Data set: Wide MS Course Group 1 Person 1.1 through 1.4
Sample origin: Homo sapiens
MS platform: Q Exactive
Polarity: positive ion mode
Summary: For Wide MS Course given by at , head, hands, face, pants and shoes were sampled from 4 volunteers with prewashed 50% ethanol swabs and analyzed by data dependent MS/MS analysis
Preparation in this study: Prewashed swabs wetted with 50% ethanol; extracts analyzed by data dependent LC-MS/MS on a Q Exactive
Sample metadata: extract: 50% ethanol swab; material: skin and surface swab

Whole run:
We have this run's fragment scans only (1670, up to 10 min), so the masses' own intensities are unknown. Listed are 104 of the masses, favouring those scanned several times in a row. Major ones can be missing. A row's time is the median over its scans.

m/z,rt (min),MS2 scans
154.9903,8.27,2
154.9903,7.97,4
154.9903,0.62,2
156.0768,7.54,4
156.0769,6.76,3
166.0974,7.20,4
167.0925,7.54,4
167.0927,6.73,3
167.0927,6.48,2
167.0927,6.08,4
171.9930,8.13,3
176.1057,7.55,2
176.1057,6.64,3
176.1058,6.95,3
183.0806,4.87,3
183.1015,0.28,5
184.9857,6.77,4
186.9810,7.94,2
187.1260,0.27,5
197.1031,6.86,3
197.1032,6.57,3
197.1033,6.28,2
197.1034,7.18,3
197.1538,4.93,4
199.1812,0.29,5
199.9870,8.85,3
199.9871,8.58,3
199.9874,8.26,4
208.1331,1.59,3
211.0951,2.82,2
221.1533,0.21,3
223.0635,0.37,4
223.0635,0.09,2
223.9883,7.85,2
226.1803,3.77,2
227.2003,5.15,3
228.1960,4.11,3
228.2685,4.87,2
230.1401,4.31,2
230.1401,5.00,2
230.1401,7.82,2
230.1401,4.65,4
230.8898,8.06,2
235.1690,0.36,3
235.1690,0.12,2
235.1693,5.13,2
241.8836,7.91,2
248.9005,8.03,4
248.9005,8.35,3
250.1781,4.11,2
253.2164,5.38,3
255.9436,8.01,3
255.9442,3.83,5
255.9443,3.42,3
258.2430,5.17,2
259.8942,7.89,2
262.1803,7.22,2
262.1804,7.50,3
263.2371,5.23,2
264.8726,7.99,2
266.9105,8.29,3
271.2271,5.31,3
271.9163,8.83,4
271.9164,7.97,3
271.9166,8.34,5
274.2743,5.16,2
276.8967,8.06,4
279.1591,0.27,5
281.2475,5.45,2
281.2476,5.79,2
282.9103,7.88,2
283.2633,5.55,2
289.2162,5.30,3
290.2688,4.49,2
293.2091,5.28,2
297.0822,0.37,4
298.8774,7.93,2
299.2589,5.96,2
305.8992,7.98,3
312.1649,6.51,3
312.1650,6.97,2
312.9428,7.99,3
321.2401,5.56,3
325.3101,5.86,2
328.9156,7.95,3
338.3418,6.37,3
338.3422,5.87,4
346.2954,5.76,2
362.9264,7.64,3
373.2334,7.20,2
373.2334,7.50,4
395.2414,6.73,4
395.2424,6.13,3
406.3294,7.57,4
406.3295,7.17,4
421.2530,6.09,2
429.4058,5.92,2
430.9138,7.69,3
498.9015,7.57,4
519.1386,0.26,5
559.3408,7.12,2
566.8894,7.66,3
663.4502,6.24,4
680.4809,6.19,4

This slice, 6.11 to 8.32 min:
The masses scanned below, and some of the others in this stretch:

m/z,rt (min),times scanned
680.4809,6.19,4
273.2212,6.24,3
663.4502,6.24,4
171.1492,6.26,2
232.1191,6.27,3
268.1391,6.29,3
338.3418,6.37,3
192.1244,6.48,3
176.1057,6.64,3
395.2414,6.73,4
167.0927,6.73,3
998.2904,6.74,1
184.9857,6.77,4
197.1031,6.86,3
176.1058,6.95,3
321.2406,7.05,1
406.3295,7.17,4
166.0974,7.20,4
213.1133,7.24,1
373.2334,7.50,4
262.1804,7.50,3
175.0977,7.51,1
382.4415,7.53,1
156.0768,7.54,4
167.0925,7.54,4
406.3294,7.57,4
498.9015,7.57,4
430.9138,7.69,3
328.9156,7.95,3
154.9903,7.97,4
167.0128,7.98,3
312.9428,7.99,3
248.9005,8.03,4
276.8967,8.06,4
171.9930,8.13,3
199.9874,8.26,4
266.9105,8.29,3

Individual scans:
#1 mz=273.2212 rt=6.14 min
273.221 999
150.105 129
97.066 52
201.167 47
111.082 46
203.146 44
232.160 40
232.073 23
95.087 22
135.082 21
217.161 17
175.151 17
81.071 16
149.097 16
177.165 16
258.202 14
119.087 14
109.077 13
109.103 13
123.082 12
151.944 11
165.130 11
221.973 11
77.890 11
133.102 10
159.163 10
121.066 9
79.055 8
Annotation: C19H29O+; most likely C19H28O as [M+H]+. No structure assigned.

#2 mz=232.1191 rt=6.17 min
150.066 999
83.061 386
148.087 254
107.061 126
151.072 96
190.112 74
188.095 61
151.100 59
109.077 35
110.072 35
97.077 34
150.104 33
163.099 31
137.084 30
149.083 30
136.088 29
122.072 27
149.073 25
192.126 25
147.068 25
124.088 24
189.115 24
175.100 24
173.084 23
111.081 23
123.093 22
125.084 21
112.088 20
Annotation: Tentative formulas, best first: C11H14N5O+ 0.83. Top candidate: [M+H]+ of C11H13N5O. If C11H14N5O+: assigned ions: 188.095 C9H10N5+, 150.066 C7H8N3O+, 148.087 C8H10N3+, 107.061 C6H7N2+, 83.061 C4H7N2+.

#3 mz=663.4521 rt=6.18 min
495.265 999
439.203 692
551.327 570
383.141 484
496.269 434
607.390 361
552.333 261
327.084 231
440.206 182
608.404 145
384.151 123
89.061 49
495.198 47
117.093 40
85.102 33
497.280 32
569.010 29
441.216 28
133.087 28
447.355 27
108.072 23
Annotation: Composition C42H64O4P+; not identified further. This scan alone may not settle the call.

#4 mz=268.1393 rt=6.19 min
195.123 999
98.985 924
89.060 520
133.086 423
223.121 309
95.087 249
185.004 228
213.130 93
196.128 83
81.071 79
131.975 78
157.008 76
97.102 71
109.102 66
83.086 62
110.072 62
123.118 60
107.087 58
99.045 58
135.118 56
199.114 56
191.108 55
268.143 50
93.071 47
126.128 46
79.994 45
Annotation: Best ion formula, uncertain: C10H22NO7+. The call may need more than this one scan.
Fragment ions: 81.071: C6H9+ | 83.086: C6H11+ loss of C4H11NO7 | 89.060: C4H9O2+ loss of C6H13NO5 | 93.071: C7H9+ | 97.102: C7H13+ loss of C3H9NO7 | 99.045: C5H7O2+ | 107.087: C8H11+ | 109.102: C8H13+ | 123.118: C9H15+ | 133.086: C6H13O3+ loss of C4H9NO4 | 195.123: C8H19O5+ loss of C2H3NO2 | 268.143: precursor

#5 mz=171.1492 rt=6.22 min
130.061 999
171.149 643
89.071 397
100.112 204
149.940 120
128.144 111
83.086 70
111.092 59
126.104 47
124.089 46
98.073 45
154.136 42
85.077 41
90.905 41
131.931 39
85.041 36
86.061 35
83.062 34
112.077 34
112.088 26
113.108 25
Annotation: Best ion formula, uncertain: C9H19N2O+.

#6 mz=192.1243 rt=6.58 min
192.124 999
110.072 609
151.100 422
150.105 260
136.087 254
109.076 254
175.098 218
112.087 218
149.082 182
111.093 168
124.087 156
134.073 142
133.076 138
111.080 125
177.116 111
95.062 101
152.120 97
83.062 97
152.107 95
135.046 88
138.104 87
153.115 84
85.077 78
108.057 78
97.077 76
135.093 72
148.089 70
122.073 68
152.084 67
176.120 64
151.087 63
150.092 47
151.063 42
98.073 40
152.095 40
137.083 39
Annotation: Composition C9H14N5+; not identified further.

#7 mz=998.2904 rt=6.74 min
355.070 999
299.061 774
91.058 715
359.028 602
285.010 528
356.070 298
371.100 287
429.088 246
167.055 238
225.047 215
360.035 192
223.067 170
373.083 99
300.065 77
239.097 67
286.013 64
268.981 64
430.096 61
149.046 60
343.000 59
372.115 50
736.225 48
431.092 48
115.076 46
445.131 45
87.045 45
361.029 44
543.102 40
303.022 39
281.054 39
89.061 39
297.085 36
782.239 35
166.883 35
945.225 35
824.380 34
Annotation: Reads as siloxane background ion.

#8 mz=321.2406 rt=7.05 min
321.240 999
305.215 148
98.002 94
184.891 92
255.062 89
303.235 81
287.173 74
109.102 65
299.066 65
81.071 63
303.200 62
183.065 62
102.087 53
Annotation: Best ion formula, uncertain: C18H34NaO3+. The call may need more than this one scan.

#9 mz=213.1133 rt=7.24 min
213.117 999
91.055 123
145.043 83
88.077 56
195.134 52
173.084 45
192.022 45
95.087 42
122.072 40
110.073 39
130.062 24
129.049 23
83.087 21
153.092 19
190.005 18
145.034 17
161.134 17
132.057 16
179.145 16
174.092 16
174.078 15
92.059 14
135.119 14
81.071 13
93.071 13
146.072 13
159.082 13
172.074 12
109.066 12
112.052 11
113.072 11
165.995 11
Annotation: Mass differences fit 3 H2O to 159.082, C2H4O2 to 153.092, C5H8O4 to 81.071. Small ions: 153.092 C9H13O2+, 109.066 C7H9O+, 95.087 C7H11+, 91.055 C7H7+, 83.087 C6H11+, 81.071 C6H9+.

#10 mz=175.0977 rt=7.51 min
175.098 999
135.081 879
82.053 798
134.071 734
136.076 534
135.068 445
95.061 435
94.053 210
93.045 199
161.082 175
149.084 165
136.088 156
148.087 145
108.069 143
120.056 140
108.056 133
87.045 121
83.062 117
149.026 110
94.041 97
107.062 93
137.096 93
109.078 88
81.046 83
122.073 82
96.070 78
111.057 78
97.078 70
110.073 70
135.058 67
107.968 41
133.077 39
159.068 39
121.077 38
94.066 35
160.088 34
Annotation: Composition C9H11N4+; not identified further.
Fragment ions: 83.062: C4H7N2+ loss of C5H4N2 | 93.045: C5H5N2+ loss of C4H6N2 | 94.053: C5H6N2+• | 95.061: C5H7N2+ loss of C4H4N2 | 108.056: C5H6N3+ loss of C4H5N | 108.069: C6H8N2+• | 120.056: C6H6N3+ loss of C3H5N | 121.077: C7H9N2+ loss of C2H2N2 | 133.077: C8H9N2+ loss of CH2N2 | 134.071: C7H8N3+ loss of C2H3N | 136.088: C7H10N3+ loss of C2HN | 148.087: C8H10N3+ loss of HCN | 159.068: C8H7N4+ loss of CH4 | 161.082: C8H9N4+ loss of CH2 | 175.098: precursor

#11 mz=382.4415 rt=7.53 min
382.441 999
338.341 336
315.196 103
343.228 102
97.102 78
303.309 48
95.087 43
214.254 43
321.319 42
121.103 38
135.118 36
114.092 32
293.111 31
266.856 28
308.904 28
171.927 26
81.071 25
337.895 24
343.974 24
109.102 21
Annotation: Small ions: 114.092 C6H12NO+, 109.102 C8H13+.

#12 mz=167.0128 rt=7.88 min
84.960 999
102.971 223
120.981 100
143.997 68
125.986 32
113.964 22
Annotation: Likely calcium adduct ion: CaC5H7N2O2+.

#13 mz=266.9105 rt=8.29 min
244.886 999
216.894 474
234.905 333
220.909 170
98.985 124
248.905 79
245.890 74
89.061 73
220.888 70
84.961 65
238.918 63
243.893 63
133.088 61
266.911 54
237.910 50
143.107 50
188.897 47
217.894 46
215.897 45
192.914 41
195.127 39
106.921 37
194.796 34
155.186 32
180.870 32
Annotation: Reads as inorganic or metal-containing ion.

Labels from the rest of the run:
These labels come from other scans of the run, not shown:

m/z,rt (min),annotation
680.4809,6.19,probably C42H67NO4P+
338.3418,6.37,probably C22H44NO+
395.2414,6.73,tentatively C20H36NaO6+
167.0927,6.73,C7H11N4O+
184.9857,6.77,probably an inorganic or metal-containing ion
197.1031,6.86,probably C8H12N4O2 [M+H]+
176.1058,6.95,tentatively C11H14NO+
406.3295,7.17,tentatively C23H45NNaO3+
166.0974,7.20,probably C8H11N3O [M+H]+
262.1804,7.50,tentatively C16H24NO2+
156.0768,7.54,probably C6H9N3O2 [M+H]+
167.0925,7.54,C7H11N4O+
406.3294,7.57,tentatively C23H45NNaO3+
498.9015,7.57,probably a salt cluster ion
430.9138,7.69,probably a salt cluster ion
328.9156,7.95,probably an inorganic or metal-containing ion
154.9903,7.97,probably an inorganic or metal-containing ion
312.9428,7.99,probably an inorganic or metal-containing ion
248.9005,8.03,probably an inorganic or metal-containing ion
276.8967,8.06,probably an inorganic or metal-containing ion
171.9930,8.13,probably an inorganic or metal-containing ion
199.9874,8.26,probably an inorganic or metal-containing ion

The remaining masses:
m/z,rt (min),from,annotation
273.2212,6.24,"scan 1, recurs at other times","probably C19H28O [M+H]+ (perhaps background, or a peak's tail)"
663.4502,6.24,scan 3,probably C42H64O4P+
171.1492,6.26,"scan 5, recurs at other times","tentatively C9H19N2O+ (perhaps background, or a peak's tail)"
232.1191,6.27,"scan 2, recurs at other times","not assigned (perhaps background, or a peak's tail)"
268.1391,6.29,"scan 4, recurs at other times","tentatively C10H22NO7+ (perhaps background, or a peak's tail)"
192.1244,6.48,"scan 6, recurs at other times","probably C9H14N5+ (perhaps background, or a peak's tail)"
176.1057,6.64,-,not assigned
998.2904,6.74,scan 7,probably a siloxane background ion
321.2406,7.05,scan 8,tentatively C18H34NaO3+
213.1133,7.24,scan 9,not assigned
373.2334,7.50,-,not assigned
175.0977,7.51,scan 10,C9H11N4+
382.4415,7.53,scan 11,not assigned
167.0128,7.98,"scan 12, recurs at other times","probably a calcium adduct ion (perhaps background, or a peak's tail)"
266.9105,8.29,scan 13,probably an inorganic or metal-containing ion